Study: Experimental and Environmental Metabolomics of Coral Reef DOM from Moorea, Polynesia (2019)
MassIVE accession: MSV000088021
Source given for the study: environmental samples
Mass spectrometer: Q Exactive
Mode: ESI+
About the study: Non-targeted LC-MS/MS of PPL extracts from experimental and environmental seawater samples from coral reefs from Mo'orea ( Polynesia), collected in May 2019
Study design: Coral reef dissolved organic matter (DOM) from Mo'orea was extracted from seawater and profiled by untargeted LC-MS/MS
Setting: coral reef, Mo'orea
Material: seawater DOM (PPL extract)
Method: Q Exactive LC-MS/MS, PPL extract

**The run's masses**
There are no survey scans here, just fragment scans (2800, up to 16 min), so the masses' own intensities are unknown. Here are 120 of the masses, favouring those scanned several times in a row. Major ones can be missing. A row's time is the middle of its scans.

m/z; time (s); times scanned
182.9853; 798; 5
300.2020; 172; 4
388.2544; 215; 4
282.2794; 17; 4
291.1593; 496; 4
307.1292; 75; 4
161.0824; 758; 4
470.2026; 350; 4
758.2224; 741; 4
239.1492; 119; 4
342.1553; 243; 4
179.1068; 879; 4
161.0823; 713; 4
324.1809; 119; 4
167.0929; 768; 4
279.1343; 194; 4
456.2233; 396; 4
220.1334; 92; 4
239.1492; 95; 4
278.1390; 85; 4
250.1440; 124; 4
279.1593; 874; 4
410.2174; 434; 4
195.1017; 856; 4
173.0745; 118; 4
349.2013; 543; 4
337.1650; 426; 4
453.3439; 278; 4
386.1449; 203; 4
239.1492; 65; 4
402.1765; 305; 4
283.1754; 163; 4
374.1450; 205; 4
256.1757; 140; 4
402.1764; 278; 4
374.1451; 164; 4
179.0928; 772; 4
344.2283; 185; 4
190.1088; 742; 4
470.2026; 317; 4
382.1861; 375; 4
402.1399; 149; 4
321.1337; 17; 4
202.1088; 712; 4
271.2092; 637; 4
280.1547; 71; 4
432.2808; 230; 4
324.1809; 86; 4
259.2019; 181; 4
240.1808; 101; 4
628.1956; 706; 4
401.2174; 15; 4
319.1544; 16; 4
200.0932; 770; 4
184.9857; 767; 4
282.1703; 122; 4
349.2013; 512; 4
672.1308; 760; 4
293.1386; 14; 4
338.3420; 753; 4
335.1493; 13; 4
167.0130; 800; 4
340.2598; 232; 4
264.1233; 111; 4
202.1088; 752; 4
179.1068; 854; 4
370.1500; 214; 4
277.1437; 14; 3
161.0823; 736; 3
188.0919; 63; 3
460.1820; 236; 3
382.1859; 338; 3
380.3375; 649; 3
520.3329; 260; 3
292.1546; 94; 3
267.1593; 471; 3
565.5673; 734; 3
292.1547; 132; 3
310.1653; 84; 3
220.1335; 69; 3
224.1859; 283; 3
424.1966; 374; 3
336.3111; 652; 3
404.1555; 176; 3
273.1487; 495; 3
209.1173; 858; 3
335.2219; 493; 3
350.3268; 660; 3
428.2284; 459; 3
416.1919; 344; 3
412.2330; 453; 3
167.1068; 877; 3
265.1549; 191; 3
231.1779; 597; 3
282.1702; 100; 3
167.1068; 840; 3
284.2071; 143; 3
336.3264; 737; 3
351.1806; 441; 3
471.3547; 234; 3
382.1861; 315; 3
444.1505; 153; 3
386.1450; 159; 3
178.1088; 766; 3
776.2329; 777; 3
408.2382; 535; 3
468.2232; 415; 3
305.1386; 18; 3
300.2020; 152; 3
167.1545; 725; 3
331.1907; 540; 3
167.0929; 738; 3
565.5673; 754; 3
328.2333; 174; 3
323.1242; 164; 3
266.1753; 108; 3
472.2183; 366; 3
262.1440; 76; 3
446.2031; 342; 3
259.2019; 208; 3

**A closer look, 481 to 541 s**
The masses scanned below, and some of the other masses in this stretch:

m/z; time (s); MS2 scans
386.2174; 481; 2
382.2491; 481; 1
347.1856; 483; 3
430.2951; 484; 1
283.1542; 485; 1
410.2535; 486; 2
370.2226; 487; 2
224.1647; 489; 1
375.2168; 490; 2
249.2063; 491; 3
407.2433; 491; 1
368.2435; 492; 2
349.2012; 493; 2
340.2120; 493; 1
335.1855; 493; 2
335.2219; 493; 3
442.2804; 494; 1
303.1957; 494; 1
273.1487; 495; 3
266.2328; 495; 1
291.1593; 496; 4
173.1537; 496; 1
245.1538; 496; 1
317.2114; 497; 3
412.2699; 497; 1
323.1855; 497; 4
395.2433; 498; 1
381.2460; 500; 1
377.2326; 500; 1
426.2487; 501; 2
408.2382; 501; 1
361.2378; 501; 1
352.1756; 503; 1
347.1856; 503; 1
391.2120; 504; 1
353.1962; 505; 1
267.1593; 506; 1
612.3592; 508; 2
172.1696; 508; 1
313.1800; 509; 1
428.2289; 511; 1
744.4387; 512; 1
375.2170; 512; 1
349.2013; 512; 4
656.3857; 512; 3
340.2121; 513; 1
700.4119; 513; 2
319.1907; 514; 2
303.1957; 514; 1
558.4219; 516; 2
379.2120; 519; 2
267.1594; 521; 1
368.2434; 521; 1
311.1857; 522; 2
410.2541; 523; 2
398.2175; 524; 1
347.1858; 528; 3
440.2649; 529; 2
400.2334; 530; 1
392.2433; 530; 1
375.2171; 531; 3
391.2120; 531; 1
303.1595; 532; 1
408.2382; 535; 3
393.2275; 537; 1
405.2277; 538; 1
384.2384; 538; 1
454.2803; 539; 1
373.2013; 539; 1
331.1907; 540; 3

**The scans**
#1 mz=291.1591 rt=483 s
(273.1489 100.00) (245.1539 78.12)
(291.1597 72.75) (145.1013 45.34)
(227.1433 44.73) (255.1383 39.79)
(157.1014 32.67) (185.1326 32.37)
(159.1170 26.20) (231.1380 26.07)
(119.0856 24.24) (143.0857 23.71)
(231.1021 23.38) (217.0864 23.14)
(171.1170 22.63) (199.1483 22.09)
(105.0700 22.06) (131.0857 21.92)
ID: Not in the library, but it fragments like Damsin (C=C1C(=O)OC2C1CCC(C)C1CCC(=O)C12C) offset by +42.0106 = +C2H2O. Likely C17H22O4, observed as [M+H]+. The formula is firmer than the structure.
Fragment ions:
  m/z 291.1597 C17H23O4+ precursor
  m/z 273.1489 C17H21O3+ (H2O lost)
  m/z 255.1383 C17H19O2+ (2 H2O lost)
  m/z 245.1539 C16H21O2+ (CH2O2 lost)
  m/z 231.1380 C15H19O2+ (C2H4O2 lost)
  m/z 231.1021 C14H15O3+ (C3H8O lost)
  m/z 227.1433 C16H19O+ (CH2O2 + H2O lost)
  m/z 217.0864 C13H13O3+ (C4H10O lost)
  m/z 185.1326 C14H17+
  m/z 171.1170 C13H15+
  m/z 159.1170 C12H15+
  m/z 157.1014 C12H13+
  m/z 145.1013 C11H13+
  m/z 143.0857 C11H11+
  m/z 131.0857 C10H11+
  m/z 119.0856 C9H11+
  m/z 105.0700 C8H9+

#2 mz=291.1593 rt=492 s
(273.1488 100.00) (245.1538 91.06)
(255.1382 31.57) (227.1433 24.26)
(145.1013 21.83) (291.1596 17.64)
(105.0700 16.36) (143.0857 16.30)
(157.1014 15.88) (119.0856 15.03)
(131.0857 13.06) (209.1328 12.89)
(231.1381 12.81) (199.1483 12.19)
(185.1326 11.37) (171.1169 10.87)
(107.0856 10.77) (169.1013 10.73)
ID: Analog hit: 14-Hydroxy-Parthenolide | C=C1C(=O)OC2C1CCC(CO)=CCCC1(C)OC21 | [M+H]+ | delta +26.0157 | +C2H2. Ion C17H23O4+, neutral C17H22O4. The scaffold is a hypothesis.
Fragment ions:
  m/z 291.1596 C17H23O4+ precursor
  m/z 273.1488 C17H21O3+ (H2O lost)
  m/z 255.1382 C17H19O2+ (2 H2O lost)
  m/z 245.1538 C16H21O2+ (CH2O2 lost)
  m/z 231.1381 C15H19O2+ (C2H4O2 lost)
  m/z 227.1433 C16H19O+ (CH2O2 + H2O lost)
  m/z 209.1328 C16H17+
  m/z 199.1483 C15H19+ (C2H4O4 lost)
  m/z 185.1326 C14H17+
  m/z 171.1169 C13H15+
  m/z 169.1013 C13H13+
  m/z 157.1014 C12H13+
  m/z 145.1013 C11H13+
  m/z 143.0857 C11H11+
  m/z 131.0857 C10H11+
  m/z 119.0856 C9H11+
  m/z 107.0856 C8H11+
  m/z 105.0700 C8H9+

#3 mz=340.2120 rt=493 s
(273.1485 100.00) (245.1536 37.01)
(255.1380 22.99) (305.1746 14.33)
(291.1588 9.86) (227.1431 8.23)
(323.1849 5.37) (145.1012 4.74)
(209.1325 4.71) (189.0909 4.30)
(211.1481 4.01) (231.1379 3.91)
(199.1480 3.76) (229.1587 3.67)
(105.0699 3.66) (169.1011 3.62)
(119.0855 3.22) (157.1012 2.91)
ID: Composition C18H30NO5+; not identified further.
Fragment ions:
  m/z 323.1849 C18H27O5+ (NH3 lost)
  m/z 305.1746 C18H25O4+ (H2O + NH3 lost)
  m/z 291.1588 C17H23O4+
  m/z 273.1485 C17H21O3+
  m/z 255.1380 C17H19O2+
  m/z 245.1536 C16H21O2+
  m/z 227.1431 C16H19O+
  m/z 211.1481 C16H19+
  m/z 209.1325 C16H17+
  m/z 145.1012 C11H13+

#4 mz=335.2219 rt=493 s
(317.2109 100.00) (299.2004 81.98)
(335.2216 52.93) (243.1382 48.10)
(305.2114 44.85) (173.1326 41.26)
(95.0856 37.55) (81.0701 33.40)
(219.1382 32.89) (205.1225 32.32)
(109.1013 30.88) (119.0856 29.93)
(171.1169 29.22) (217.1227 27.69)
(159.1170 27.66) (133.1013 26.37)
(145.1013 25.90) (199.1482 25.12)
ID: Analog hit: kamebakaurinin | C=C1C(=O)C23C(O)CC4C(C)(C)CCCC4(CO)C2C(O)CC1C3O | [M+H-H2O]+ | delta +2.0157 | +H2. That gives C20H31O4+. The scaffold is a hypothesis.
Fragment ions:
  m/z 335.2216 C20H31O4+ precursor
  m/z 317.2109 C20H29O3+ (H2O lost)
  m/z 305.2114 C19H29O3+ (CH2O lost)
  m/z 299.2004 C20H27O2+ (2 H2O lost)
  m/z 217.1227 C14H17O2+
  m/z 199.1482 C15H19+
  m/z 173.1326 C13H17+
  m/z 171.1169 C13H15+
  m/z 159.1170 C12H15+
  m/z 145.1013 C11H13+
  m/z 133.1013 C10H13+
  m/z 119.0856 C9H11+
  m/z 109.1013 C8H13+
  m/z 95.0856 C7H11+
  m/z 81.0701 C6H9+

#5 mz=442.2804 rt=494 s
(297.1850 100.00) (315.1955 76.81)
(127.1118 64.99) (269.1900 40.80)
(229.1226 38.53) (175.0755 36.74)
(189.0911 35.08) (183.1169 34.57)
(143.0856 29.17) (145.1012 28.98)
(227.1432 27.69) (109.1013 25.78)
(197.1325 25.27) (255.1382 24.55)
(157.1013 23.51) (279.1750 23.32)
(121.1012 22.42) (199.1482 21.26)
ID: Likely formula C23H36O7 ([M+NH4]+, ion C23H40NO7+).
Fragment ions:
  m/z 315.1955 C20H27O3+
  m/z 297.1850 C20H25O2+
  m/z 279.1750 C20H23O+
  m/z 229.1226 C15H17O2+
  m/z 227.1432 C16H19O+
  m/z 199.1482 C15H19+
  m/z 197.1325 C15H17+
  m/z 189.0911 C12H13O2+
  m/z 183.1169 C14H15+
  m/z 175.0755 C11H11O2+
  m/z 157.1013 C12H13+
  m/z 145.1012 C11H13+
  m/z 143.0856 C11H11+
  m/z 127.1118 C8H15O+
  m/z 121.1012 C9H13+
  m/z 109.1013 C8H13+

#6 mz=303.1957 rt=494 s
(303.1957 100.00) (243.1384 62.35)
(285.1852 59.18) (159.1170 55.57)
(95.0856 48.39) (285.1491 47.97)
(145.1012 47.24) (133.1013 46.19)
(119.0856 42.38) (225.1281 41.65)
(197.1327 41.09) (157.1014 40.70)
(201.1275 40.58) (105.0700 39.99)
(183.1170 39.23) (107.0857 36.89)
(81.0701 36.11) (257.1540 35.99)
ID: Composition C19H27O3+; not identified further.
Fragment ions:
  m/z 303.1957 C19H27O3+ precursor
  m/z 285.1852 C19H25O2+ (H2O lost)
  m/z 257.1540 C17H21O2+ (C2H6O lost)
  m/z 243.1384 C16H19O2+ (C3H8O lost)
  m/z 225.1281 C16H17O+
  m/z 201.1275 C14H17O+
  m/z 197.1327 C15H17+
  m/z 183.1170 C14H15+
  m/z 159.1170 C12H15+
  m/z 157.1014 C12H13+
  m/z 145.1012 C11H13+
  m/z 133.1013 C10H13+
  m/z 119.0856 C9H11+
  m/z 107.0857 C8H11+
  m/z 105.0700 C8H9+
  m/z 95.0856 C7H11+
  m/z 81.0701 C6H9+

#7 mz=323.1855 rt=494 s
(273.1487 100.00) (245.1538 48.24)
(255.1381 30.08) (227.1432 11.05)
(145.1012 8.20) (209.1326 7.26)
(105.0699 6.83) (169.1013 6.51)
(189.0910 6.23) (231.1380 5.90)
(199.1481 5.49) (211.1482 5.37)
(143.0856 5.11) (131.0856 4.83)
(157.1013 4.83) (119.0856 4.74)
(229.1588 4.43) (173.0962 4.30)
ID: Composition C18H27O5+; not identified further.
Fragment ions:
  m/z 273.1487 C17H21O3+
  m/z 255.1381 C17H19O2+
  m/z 245.1538 C16H21O2+ (C2H6O3 lost)
  m/z 231.1380 C15H19O2+ (C3H8O3 lost)
  m/z 229.1588 C16H21O+ (C2H6O4 lost)
  m/z 227.1432 C16H19O+
  m/z 211.1482 C16H19+
  m/z 209.1326 C16H17+
  m/z 199.1481 C15H19+
  m/z 189.0910 C12H13O2+
  m/z 173.0962 C12H13O+
  m/z 169.1013 C13H13+
  m/z 157.1013 C12H13+
  m/z 145.1012 C11H13+
  m/z 143.0856 C11H11+
  m/z 131.0856 C10H11+
  m/z 119.0856 C9H11+
  m/z 105.0699 C8H9+

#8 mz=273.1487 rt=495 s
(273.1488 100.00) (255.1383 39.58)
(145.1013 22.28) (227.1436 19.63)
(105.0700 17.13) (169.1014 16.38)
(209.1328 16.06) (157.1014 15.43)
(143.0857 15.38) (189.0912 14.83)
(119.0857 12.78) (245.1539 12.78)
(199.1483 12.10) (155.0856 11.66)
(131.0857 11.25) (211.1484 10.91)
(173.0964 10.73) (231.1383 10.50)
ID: Comes out with scan 1, and the two masses fit one molecule, C17H22O4, as [M+H]+ there and [M+H-H2O]+ here. The ion is then C17H21O3+.
Fragment ions:
  m/z 273.1488 C17H21O3+ precursor
  m/z 255.1383 C17H19O2+ (H2O lost)
  m/z 245.1539 C16H21O2+ (CO lost)
  m/z 231.1383 C15H19O2+ (C2H2O lost)
  m/z 227.1436 C16H19O+ (CH2O2 lost)
  m/z 189.0912 C12H13O2+ (C5H8O lost)
  m/z 173.0964 C12H13O+
  m/z 169.1014 C13H13+
  m/z 157.1014 C12H13+
  m/z 155.0856 C12H11+
  m/z 145.1013 C11H13+
  m/z 143.0857 C11H11+
  m/z 131.0857 C10H11+
  m/z 119.0857 C9H11+
  m/z 105.0700 C8H9+

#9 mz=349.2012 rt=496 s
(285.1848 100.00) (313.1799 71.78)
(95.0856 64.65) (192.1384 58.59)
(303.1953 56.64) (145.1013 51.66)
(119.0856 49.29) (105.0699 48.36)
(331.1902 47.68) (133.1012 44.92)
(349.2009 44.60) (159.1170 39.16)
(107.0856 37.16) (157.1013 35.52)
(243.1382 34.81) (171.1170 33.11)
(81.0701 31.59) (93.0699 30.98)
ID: Composition C20H29O5+; not identified further.
Fragment ions:
  m/z 349.2009 C20H29O5+ precursor
  m/z 331.1902 C20H27O4+ (H2O lost)
  m/z 313.1799 C20H25O3+ (2 H2O lost)
  m/z 303.1953 C19H27O3+ (CH2O2 lost)
  m/z 285.1848 C19H25O2+ (CH2O2 + H2O lost)
  m/z 243.1382 C16H19O2+
  m/z 171.1170 C13H15+
  m/z 159.1170 C12H15+
  m/z 157.1013 C12H13+
  m/z 145.1013 C11H13+
  m/z 133.1012 C10H13+
  m/z 119.0856 C9H11+
  m/z 107.0856 C8H11+
  m/z 105.0699 C8H9+
  m/z 95.0856 C7H11+
  m/z 93.0699 C7H9+
  m/z 81.0701 C6H9+

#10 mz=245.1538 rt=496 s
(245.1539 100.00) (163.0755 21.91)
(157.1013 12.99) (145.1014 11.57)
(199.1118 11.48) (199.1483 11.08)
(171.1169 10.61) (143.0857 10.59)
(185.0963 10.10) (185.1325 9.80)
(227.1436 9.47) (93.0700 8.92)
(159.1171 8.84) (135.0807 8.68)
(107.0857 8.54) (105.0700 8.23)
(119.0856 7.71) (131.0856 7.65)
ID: Composition C16H21O2+; not identified further.
Fragment ions:
  m/z 245.1539 C16H21O2+ precursor
  m/z 227.1436 C16H19O+ (H2O lost)
  m/z 199.1483 C15H19+ (CH2O2 lost)
  m/z 199.1118 C14H15O+ (C2H6O lost)
  m/z 185.1325 C14H17+ (C2H4O2 lost)
  m/z 185.0963 C13H13O+ (C3H8O lost)
  m/z 171.1169 C13H15+ (C3H6O2 lost)
  m/z 163.0755 C10H11O2+ (C6H10 lost)
  m/z 159.1171 C12H15+ (C4H6O2 lost)
  m/z 157.1013 C12H13+ (C4H8O2 lost)
  m/z 145.1014 C11H13+
  m/z 143.0857 C11H11+
  m/z 135.0807 C9H11O+
  m/z 131.0856 C10H11+
  m/z 119.0856 C9H11+
  m/z 107.0857 C8H11+
  m/z 105.0700 C8H9+
  m/z 93.0700 C7H9+

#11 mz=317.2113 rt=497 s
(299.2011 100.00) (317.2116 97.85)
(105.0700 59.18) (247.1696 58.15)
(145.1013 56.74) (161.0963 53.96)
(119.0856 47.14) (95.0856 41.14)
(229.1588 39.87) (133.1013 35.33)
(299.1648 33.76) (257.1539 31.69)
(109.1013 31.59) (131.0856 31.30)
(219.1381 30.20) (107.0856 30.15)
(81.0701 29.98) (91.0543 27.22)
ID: Composition C20H29O3+; not identified further.
Fragment ions:
  m/z 317.2116 C20H29O3+ precursor
  m/z 299.2011 C20H27O2+ (H2O lost)
  m/z 257.1539 C17H21O2+ (C3H8O lost)
  m/z 247.1696 C16H23O2+ (C4H6O lost)
  m/z 229.1588 C16H21O+ (C4H8O2 lost)
  m/z 219.1381 C14H19O2+ (C6H10O lost)
  m/z 161.0963 C11H13O+
  m/z 145.1013 C11H13+
  m/z 133.1013 C10H13+
  m/z 131.0856 C10H11+
  m/z 119.0856 C9H11+
  m/z 109.1013 C8H13+
  m/z 107.0856 C8H11+
  m/z 105.0700 C8H9+
  m/z 95.0856 C7H11+
  m/z 91.0543 C7H7+
  m/z 81.0701 C6H9+

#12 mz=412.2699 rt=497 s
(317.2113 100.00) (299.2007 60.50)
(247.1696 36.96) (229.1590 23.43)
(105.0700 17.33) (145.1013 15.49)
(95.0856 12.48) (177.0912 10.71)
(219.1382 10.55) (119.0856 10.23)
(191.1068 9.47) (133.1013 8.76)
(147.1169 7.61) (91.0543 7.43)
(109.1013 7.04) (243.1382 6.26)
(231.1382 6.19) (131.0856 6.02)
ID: Likely formula C22H34O6 ([M+NH4]+, ion C22H38NO6+). Likely class: Prenol lipids.
Fragment ions:
  m/z 317.2113 C20H29O3+
  m/z 299.2007 C20H27O2+
  m/z 247.1696 C16H23O2+
  m/z 219.1382 C14H19O2+
  m/z 191.1068 C12H15O2+
  m/z 177.0912 C11H13O2+
  m/z 147.1169 C11H15+
  m/z 145.1013 C11H13+
  m/z 133.1013 C10H13+
  m/z 131.0856 C10H11+
  m/z 119.0856 C9H11+
  m/z 109.1013 C8H13+
  m/z 105.0700 C8H9+
  m/z 95.0856 C7H11+
  m/z 91.0543 C7H7+

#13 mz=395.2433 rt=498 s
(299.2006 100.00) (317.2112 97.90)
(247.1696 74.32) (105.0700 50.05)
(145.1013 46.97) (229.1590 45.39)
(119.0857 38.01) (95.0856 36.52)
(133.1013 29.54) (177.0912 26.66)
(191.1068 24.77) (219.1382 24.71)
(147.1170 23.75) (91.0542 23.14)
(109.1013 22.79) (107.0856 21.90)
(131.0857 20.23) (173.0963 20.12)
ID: Appears at about the same time as scan 12, and the two masses fit one molecule, C22H34O6, as [M+NH4]+ there and [M+H]+ here. That would make the ion C22H35O6+.
Fragment ions:
  m/z 317.2112 C20H29O3+ (C2H6O3 lost)
  m/z 299.2006 C20H27O2+
  m/z 247.1696 C16H23O2+
  m/z 229.1590 C16H21O+
  m/z 219.1382 C14H19O2+
  m/z 191.1068 C12H15O2+
  m/z 177.0912 C11H13O2+
  m/z 173.0963 C12H13O+
  m/z 147.1170 C11H15+
  m/z 145.1013 C11H13+
  m/z 133.1013 C10H13+
  m/z 131.0857 C10H11+
  m/z 119.0857 C9H11+
  m/z 109.1013 C8H13+
  m/z 107.0856 C8H11+
  m/z 105.0700 C8H9+
  m/z 95.0856 C7H11+
  m/z 91.0542 C7H7+

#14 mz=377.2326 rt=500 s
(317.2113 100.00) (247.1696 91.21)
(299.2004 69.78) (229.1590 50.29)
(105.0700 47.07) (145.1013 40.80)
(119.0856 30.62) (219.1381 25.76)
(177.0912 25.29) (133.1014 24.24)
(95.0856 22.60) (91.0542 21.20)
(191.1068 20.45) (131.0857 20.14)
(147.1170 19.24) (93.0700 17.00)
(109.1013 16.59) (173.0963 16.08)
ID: Comes out with scan 12, and the two masses fit one molecule, C22H34O6, as [M+NH4]+ there and [M+H-H2O]+ here. The ion is then C22H33O5+.
Fragment ions:
  m/z 317.2113 C20H29O3+ (C2H4O2 lost)
  m/z 299.2004 C20H27O2+ (C2H6O3 lost)
  m/z 247.1696 C16H23O2+
  m/z 229.1590 C16H21O+
  m/z 219.1381 C14H19O2+
  m/z 191.1068 C12H15O2+
  m/z 177.0912 C11H13O2+
  m/z 173.0963 C12H13O+
  m/z 147.1170 C11H15+
  m/z 145.1013 C11H13+
  m/z 133.1014 C10H13+
  m/z 131.0857 C10H11+
  m/z 119.0856 C9H11+
  m/z 109.1013 C8H13+
  m/z 105.0700 C8H9+
  m/z 95.0856 C7H11+
  m/z 93.0700 C7H9+
  m/z 91.0542 C7H7+

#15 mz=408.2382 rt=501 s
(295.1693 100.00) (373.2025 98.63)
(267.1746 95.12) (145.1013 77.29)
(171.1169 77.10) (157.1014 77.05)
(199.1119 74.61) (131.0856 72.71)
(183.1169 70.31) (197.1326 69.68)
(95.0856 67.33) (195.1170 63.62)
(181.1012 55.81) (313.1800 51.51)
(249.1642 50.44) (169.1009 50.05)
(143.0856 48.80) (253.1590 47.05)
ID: Composition C22H34NO6+; not identified further.
Fragment ions:
  m/z 373.2025 C22H29O5+ (H2O + NH3 lost)
  m/z 313.1800 C20H25O3+
  m/z 295.1693 C20H23O2+
  m/z 267.1746 C19H23O+
  m/z 249.1642 C19H21+
  m/z 199.1119 C14H15O+
  m/z 197.1326 C15H17+
  m/z 195.1170 C15H15+
  m/z 183.1169 C14H15+
  m/z 181.1012 C14H13+
  m/z 171.1169 C13H15+
  m/z 169.1009 C13H13+
  m/z 157.1014 C12H13+
  m/z 145.1013 C11H13+
  m/z 143.0856 C11H11+
  m/z 131.0856 C10H11+
  m/z 95.0856 C7H11+

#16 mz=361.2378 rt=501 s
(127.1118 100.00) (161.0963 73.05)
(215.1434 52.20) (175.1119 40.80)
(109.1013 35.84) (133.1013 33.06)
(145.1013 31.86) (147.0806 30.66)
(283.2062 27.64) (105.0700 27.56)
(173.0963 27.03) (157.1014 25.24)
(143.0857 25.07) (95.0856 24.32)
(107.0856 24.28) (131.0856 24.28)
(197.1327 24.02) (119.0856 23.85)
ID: Composition C22H33O4+; not identified further.
Fragment ions:
  m/z 283.2062 C20H27O+ (C2H6O3 lost)
  m/z 215.1434 C15H19O+
  m/z 197.1327 C15H17+
  m/z 175.1119 C12H15O+
  m/z 173.0963 C12H13O+
  m/z 161.0963 C11H13O+
  m/z 157.1014 C12H13+
  m/z 147.0806 C10H11O+
  m/z 145.1013 C11H13+
  m/z 143.0857 C11H11+
  m/z 133.1013 C10H13+
  m/z 131.0856 C10H11+
  m/z 127.1118 C8H15O+
  m/z 119.0856 C9H11+
  m/z 109.1013 C8H13+
  m/z 107.0856 C8H11+
  m/z 105.0700 C8H9+
  m/z 95.0856 C7H11+

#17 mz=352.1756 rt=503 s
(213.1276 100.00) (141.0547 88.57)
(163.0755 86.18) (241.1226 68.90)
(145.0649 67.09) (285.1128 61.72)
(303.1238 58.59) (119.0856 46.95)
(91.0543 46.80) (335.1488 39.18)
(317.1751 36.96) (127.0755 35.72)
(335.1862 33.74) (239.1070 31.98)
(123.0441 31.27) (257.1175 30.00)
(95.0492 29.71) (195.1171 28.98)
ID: Likely formula C18H22O6 ([M+NH4]+, ion C18H26NO6+).
Fragment ions:
  m/z 335.1488 C18H23O6+ (NH3 lost)
  m/z 303.1238 C17H19O5+
  m/z 285.1128 C17H17O4+
  m/z 257.1175 C16H17O3+
  m/z 241.1226 C16H17O2+
  m/z 239.1070 C16H15O2+
  m/z 213.1276 C15H17O+
  m/z 195.1171 C15H15+
  m/z 163.0755 C10H11O2+
  m/z 145.0649 C10H9O+
  m/z 141.0547 C7H9O3+
  m/z 127.0755 C7H11O2+
  m/z 123.0441 C7H7O2+
  m/z 119.0856 C9H11+
  m/z 95.0492 C6H7O+
  m/z 91.0543 C7H7+

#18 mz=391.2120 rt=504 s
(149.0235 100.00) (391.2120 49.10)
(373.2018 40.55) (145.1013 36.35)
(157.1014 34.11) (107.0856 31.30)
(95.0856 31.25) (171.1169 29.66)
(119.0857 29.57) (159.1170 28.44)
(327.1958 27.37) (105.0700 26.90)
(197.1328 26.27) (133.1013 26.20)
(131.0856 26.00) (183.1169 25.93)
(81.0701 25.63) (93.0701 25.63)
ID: Composition C22H31O6+; not identified further.
Fragment ions:
  m/z 391.2120 C22H31O6+ precursor
  m/z 373.2018 C22H29O5+ (H2O lost)
  m/z 327.1958 C21H27O3+ (CH2O2 + H2O lost)
  m/z 197.1328 C15H17+
  m/z 183.1169 C14H15+
  m/z 171.1169 C13H15+
  m/z 159.1170 C12H15+
  m/z 157.1014 C12H13+
  m/z 149.0235 C8H5O3+
  m/z 145.1013 C11H13+
  m/z 133.1013 C10H13+
  m/z 131.0856 C10H11+
  m/z 119.0857 C9H11+
  m/z 107.0856 C8H11+
  m/z 105.0700 C8H9+
  m/z 95.0856 C7H11+
  m/z 93.0701 C7H9+
  m/z 81.0701 C6H9+

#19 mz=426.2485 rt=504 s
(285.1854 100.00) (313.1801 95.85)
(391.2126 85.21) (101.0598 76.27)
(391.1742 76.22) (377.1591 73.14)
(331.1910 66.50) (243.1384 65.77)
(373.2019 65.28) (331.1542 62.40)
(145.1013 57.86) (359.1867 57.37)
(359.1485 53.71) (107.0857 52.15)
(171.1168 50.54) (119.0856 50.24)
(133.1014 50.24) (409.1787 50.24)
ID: Likely formula C22H32O7 ([M+NH4]+, ion C22H36NO7+).
Fragment ions:
  m/z 391.2126 C22H31O6+ (H2O + NH3 lost)
  m/z 373.2019 C22H29O5+ (2 H2O + NH3 lost)
  m/z 359.1867 C21H27O5+
  m/z 331.1910 C20H27O4+
  m/z 331.1542 C19H23O5+
  m/z 313.1801 C20H25O3+
  m/z 285.1854 C19H25O2+
  m/z 171.1168 C13H15+
  m/z 145.1013 C11H13+
  m/z 133.1014 C10H13+
  m/z 119.0856 C9H11+
  m/z 107.0857 C8H11+
  m/z 101.0598 C5H9O2+

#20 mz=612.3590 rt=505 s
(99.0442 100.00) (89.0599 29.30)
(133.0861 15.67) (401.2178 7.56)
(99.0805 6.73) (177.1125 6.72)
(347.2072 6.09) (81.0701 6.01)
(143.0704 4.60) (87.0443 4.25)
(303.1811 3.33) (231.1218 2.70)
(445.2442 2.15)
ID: Likely formula C28H50O13 ([M+NH4]+, ion C28H54NO13+).
Fragment ions:
  m/z 347.2072 C17H31O7+
  m/z 177.1125 C8H17O4+
  m/z 143.0704 C7H11O3+
  m/z 133.0861 C6H13O3+
  m/z 99.0805 C6H11O+
  m/z 99.0442 C5H7O2+
  m/z 89.0599 C4H9O2+
  m/z 87.0443 C4H7O2+
  m/z 81.0701 C6H9+

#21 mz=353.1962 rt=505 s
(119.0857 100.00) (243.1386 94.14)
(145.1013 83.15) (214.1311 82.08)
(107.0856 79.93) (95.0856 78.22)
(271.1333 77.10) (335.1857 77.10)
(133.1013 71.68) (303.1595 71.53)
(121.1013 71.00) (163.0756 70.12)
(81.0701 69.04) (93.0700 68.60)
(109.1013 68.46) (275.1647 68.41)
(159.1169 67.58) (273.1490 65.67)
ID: Composition C19H29O6+; not identified further.
Fragment ions:
  m/z 335.1857 C19H27O5+ (H2O lost)
  m/z 303.1595 C18H23O4+
  m/z 275.1647 C17H23O3+ (C2H6O3 lost)
  m/z 273.1490 C17H21O3+
  m/z 271.1333 C17H19O3+
  m/z 243.1386 C16H19O2+
  m/z 163.0756 C10H11O2+
  m/z 159.1169 C12H15+
  m/z 145.1013 C11H13+
  m/z 133.1013 C10H13+
  m/z 121.1013 C9H13+
  m/z 119.0857 C9H11+
  m/z 109.1013 C8H13+
  m/z 107.0856 C8H11+
  m/z 95.0856 C7H11+
  m/z 93.0700 C7H9+
  m/z 81.0701 C6H9+

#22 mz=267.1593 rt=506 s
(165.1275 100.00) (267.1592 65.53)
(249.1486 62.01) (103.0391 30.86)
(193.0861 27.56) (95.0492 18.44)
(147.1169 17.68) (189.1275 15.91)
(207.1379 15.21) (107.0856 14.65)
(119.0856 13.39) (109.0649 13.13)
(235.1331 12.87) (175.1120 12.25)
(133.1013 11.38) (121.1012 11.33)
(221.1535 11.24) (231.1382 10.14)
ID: Composition C15H23O4+; not identified further.
Fragment ions:
  m/z 267.1592 C15H23O4+ precursor
  m/z 249.1486 C15H21O3+ (H2O lost)
  m/z 235.1331 C14H19O3+ (CH4O lost)
  m/z 231.1382 C15H19O2+ (2 H2O lost)
  m/z 221.1535 C14H21O2+ (CH2O2 lost)
  m/z 207.1379 C13H19O2+ (C2H4O2 lost)
  m/z 193.0861 C11H13O3+ (C4H10O lost)
  m/z 189.1275 C13H17O+ (C2H6O3 lost)
  m/z 175.1120 C12H15O+ (C3H8O3 lost)
  m/z 165.1275 C11H17O+
  m/z 147.1169 C11H15+
  m/z 133.1013 C10H13+
  m/z 121.1012 C9H13+
  m/z 119.0856 C9H11+
  m/z 109.0649 C7H9O+
  m/z 107.0856 C8H11+
  m/z 103.0391 C4H7O3+
  m/z 95.0492 C6H7O+

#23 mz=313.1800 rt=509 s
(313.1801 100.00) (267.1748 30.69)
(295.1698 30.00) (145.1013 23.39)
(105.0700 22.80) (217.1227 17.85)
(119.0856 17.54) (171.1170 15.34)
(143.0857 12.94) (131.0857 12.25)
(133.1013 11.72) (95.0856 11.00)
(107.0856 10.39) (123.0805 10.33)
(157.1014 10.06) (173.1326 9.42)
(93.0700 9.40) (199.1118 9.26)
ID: Composition C20H25O3+; not identified further.
Fragment ions:
  m/z 313.1801 C20H25O3+ precursor
  m/z 295.1698 C20H23O2+ (H2O lost)
  m/z 267.1748 C19H23O+ (CH2O2 lost)
  m/z 217.1227 C14H17O2+ (C6H8O lost)
  m/z 199.1118 C14H15O+
  m/z 173.1326 C13H17+
  m/z 171.1170 C13H15+
  m/z 157.1014 C12H13+
  m/z 145.1013 C11H13+
  m/z 143.0857 C11H11+
  m/z 133.1013 C10H13+
  m/z 131.0857 C10H11+
  m/z 123.0805 C8H11O+
  m/z 119.0856 C9H11+
  m/z 107.0856 C8H11+
  m/z 105.0700 C8H9+
  m/z 95.0856 C7H11+
  m/z 93.0700 C7H9+

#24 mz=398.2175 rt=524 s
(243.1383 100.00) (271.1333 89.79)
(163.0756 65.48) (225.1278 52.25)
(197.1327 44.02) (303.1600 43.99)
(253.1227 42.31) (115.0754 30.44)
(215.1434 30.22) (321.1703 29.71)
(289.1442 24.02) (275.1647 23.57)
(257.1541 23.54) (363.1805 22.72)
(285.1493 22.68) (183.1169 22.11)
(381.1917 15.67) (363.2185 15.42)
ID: Probably not a sample metabolite as such: calcium adduct ion, CaC16H38O8+.

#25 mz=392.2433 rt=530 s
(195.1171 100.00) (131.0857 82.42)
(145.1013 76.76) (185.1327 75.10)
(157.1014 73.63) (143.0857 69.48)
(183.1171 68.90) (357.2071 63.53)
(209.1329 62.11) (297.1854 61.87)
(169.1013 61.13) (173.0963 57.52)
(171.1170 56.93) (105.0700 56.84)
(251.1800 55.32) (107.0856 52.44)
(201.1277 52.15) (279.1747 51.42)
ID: Composition C22H34NO5+; not identified further.
Fragment ions:
  m/z 357.2071 C22H29O4+ (H2O + NH3 lost)
  m/z 297.1854 C20H25O2+
  m/z 279.1747 C20H23O+
  m/z 251.1800 C19H23+
  m/z 209.1329 C16H17+
  m/z 201.1277 C14H17O+
  m/z 195.1171 C15H15+
  m/z 185.1327 C14H17+
  m/z 183.1171 C14H15+
  m/z 173.0963 C12H13O+
  m/z 171.1170 C13H15+
  m/z 169.1013 C13H13+
  m/z 157.1014 C12H13+
  m/z 145.1013 C11H13+
  m/z 143.0857 C11H11+
  m/z 131.0857 C10H11+
  m/z 107.0856 C8H11+
  m/z 105.0700 C8H9+

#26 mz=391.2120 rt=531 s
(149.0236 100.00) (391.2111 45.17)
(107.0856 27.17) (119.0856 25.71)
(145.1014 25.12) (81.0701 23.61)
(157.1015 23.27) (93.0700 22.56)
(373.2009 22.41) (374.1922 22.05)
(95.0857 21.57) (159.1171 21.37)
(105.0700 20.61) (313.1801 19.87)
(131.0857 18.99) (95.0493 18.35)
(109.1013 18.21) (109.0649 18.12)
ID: Composition C22H31O6+; not identified further.
Fragment ions:
  m/z 391.2111 C22H31O6+ precursor
  m/z 373.2009 C22H29O5+ (H2O lost)
  m/z 313.1801 C20H25O3+ (C2H6O3 lost)
  m/z 159.1171 C12H15+
  m/z 157.1015 C12H13+
  m/z 149.0236 C8H5O3+
  m/z 145.1014 C11H13+
  m/z 131.0857 C10H11+
  m/z 119.0856 C9H11+
  m/z 109.1013 C8H13+
  m/z 109.0649 C7H9O+
  m/z 107.0856 C8H11+
  m/z 105.0700 C8H9+
  m/z 95.0857 C7H11+
  m/z 95.0493 C6H7O+
  m/z 93.0700 C7H9+
  m/z 81.0701 C6H9+

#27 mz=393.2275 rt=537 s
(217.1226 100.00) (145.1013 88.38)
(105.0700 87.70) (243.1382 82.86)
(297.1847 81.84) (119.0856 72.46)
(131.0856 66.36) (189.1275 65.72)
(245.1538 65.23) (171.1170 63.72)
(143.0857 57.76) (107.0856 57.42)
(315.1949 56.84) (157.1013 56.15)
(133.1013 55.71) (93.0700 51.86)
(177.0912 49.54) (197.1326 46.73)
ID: Composition C22H33O6+; not identified further.
Fragment ions:
  m/z 315.1949 C20H27O3+ (C2H6O3 lost)
  m/z 297.1847 C20H25O2+
  m/z 245.1538 C16H21O2+
  m/z 243.1382 C16H19O2+
  m/z 217.1226 C14H17O2+
  m/z 197.1326 C15H17+
  m/z 189.1275 C13H17O+
  m/z 177.0912 C11H13O2+
  m/z 171.1170 C13H15+
  m/z 157.1013 C12H13+
  m/z 145.1013 C11H13+
  m/z 143.0857 C11H11+
  m/z 133.1013 C10H13+
  m/z 131.0856 C10H11+
  m/z 119.0856 C9H11+
  m/z 107.0856 C8H11+
  m/z 105.0700 C8H9+
  m/z 93.0700 C7H9+

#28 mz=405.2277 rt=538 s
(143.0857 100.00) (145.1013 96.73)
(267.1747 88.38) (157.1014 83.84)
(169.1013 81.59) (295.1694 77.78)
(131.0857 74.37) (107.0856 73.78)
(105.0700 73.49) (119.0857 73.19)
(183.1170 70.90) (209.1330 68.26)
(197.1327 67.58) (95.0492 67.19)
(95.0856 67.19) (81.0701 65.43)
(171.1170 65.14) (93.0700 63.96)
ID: Likely formula C23H32O6 ([M+H]+, ion C23H33O6+).
Fragment ions:
  m/z 295.1694 C20H23O2+
  m/z 267.1747 C19H23O+
  m/z 209.1330 C16H17+
  m/z 197.1327 C15H17+
  m/z 183.1170 C14H15+
  m/z 171.1170 C13H15+
  m/z 169.1013 C13H13+
  m/z 157.1014 C12H13+
  m/z 145.1013 C11H13+
  m/z 143.0857 C11H11+
  m/z 131.0857 C10H11+
  m/z 119.0857 C9H11+
  m/z 107.0856 C8H11+
  m/z 105.0700 C8H9+
  m/z 95.0856 C7H11+
  m/z 95.0492 C6H7O+
  m/z 93.0700 C7H9+
  m/z 81.0701 C6H9+

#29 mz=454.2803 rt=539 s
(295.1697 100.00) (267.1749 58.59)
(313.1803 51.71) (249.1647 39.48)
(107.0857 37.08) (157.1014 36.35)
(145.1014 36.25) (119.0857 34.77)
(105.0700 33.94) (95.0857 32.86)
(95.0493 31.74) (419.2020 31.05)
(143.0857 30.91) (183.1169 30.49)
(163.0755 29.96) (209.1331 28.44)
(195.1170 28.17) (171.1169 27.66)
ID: Likely formula C24H36O7 ([M+NH4]+, ion C24H40NO7+).
Fragment ions:
  m/z 249.1647 C19H21+
  m/z 209.1331 C16H17+
  m/z 195.1170 C15H15+
  m/z 183.1169 C14H15+
  m/z 171.1169 C13H15+
  m/z 163.0755 C10H11O2+
  m/z 157.1014 C12H13+
  m/z 145.1014 C11H13+
  m/z 143.0857 C11H11+
  m/z 119.0857 C9H11+
  m/z 107.0857 C8H11+
  m/z 105.0700 C8H9+
  m/z 95.0857 C7H11+
  m/z 95.0493 C6H7O+

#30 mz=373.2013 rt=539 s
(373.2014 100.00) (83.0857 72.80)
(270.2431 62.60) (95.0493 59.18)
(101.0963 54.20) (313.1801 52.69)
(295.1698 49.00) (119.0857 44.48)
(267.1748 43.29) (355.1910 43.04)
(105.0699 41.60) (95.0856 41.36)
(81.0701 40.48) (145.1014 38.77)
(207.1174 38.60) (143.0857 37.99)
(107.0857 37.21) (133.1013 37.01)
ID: Composition C22H29O5+; not identified further.
Fragment ions:
  m/z 373.2014 C22H29O5+ precursor
  m/z 355.1910 C22H27O4+ (H2O lost)
  m/z 313.1801 C20H25O3+ (C2H4O2 lost)
  m/z 295.1698 C20H23O2+ (C2H6O3 lost)
  m/z 267.1748 C19H23O+
  m/z 207.1174 C16H15+
  m/z 145.1014 C11H13+
  m/z 143.0857 C11H11+
  m/z 133.1013 C10H13+
  m/z 119.0857 C9H11+
  m/z 107.0857 C8H11+
  m/z 105.0699 C8H9+
  m/z 101.0963 C6H13O+
  m/z 95.0856 C7H11+
  m/z 95.0493 C6H7O+
  m/z 83.0857 C6H11+
  m/z 81.0701 C6H9+

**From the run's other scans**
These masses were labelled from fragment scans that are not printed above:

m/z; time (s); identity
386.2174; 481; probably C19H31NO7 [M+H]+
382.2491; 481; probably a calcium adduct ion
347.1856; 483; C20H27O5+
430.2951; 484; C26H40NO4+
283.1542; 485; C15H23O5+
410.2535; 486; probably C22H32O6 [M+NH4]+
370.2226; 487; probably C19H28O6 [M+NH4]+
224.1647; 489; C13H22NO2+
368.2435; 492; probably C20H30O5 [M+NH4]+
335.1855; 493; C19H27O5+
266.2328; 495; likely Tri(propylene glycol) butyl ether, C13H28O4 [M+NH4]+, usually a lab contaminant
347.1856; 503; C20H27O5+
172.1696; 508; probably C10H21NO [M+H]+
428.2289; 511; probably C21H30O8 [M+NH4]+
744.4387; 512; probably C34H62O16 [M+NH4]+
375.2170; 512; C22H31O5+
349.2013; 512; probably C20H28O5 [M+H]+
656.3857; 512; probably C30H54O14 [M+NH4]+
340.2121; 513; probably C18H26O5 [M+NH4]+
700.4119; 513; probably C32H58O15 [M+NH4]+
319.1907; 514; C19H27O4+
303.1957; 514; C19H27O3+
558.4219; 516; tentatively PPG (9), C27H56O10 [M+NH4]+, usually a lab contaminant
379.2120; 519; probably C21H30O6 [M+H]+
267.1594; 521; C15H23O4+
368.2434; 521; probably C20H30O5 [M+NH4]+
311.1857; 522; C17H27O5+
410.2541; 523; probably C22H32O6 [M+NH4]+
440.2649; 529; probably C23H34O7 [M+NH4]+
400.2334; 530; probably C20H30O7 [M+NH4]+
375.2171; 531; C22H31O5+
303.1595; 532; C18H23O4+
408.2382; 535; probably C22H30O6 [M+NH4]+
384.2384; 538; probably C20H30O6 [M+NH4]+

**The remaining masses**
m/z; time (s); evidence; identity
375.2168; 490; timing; probably [M+H-H2O]+ of the molecule that gives 410.2535 (C22H32O6)
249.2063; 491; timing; probably [M+H]+ of the molecule that gives 266.2328 (likely Tri(propylene glycol) butyl ether), usually a lab contaminant
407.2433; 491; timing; probably [M+H-H2O]+ of the molecule that gives 442.2804 (C23H36O7)
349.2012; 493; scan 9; C20H29O5+
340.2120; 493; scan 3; C18H30NO5+
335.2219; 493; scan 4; C20H31O4+
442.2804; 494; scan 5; probably C23H36O7 [M+NH4]+
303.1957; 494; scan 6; C19H27O3+
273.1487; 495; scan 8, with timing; probably [M+H-H2O]+ of the molecule that gives 291.1593 (C17H22O4)
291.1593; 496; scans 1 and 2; probably C17H22O4 [M+H]+
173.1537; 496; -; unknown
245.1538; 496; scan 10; C16H21O2+
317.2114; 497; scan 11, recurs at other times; C20H29O3+ (perhaps background, or a peak's tail)
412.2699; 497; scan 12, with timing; probably [M+NH4]+ of the molecule that gives 395.2433 (C22H34O6)
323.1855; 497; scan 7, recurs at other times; C18H27O5+ (perhaps background, or a peak's tail)
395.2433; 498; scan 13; probably C22H34O6 [M+H]+
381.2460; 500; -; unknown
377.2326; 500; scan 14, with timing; probably [M+H-H2O]+ of the molecule that gives 395.2433 (C22H34O6)
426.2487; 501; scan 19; probably C22H32O7 [M+NH4]+
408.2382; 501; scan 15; C22H34NO6+
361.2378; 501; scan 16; C22H33O4+
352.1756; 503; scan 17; probably C18H22O6 [M+NH4]+
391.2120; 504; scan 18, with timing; probably [M+H-H2O]+ of the molecule that gives 426.2487 (C22H32O7)
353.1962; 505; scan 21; C19H29O6+
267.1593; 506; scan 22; C15H23O4+
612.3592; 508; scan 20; probably C28H50O13 [M+NH4]+
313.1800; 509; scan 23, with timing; probably [M+H-2H2O]+ of the molecule that gives 349.2013 (C20H28O5)
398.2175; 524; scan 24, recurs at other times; probably a calcium adduct ion (perhaps background, or a peak's tail)
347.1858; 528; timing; probably [M+H-2H2O]+ of the molecule that gives 400.2334 (C20H30O7)
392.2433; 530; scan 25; C22H34NO5+
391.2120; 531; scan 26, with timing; probably [M+H]+ of the molecule that gives 408.2382 (C22H30O6)
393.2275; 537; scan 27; C22H33O6+
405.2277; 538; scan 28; probably C23H32O6 [M+H]+
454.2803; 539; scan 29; probably C24H36O7 [M+NH4]+
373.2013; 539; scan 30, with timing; probably [M+H-H2O]+ of the molecule that gives 408.2382 (C22H30O6)
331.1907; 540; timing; probably [M+H-2H2O]+ of the molecule that gives 384.2384 (C20H30O6)

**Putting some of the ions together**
- At 486 s, 2 masses probably come from one molecule, C22H32O6: 410.2535 [M+NH4]+ and 375.2168 [M+H-H2O]+.
- At 494 s, 2 masses probably come from one molecule, C23H36O7: 442.2804 [M+NH4]+ and 407.2433 [M+H-H2O]+.
- At 495 s, 2 masses probably come from one molecule, likely Tri(propylene glycol) butyl ether (C13H28O4), usually a lab contaminant: 266.2328 [M+NH4]+ and 249.2063 [M+H]+.
- At 496 s, 2 masses probably come from one molecule, C17H22O4: 291.1593 [M+H]+ and 273.1487 [M+H-H2O]+.
- At 498 s, 3 masses probably come from one molecule, C22H34O6: 395.2433 [M+H]+, 412.2699 [M+NH4]+ and 377.2326 [M+H-H2O]+.
- At 501 s, 2 masses probably come from one molecule, C22H32O7: 426.2487 [M+NH4]+ and 391.2120 [M+H-H2O]+.
- At 512 s, 2 masses probably come from one molecule, C20H28O5: 349.2013 [M+H]+ and 313.1800 [M+H-2H2O]+.
- At 530 s, 2 masses probably come from one molecule, C20H30O7: 400.2334 [M+NH4]+ and 347.1858 [M+H-2H2O]+.
- At 535 s, 3 masses probably come from one molecule, C22H30O6: 408.2382 [M+NH4]+, 391.2120 [M+H]+ and 373.2013 [M+H-H2O]+.
- At 538 s, 2 masses probably come from one molecule, C20H30O6: 384.2384 [M+NH4]+ and 331.1907 [M+H-2H2O]+.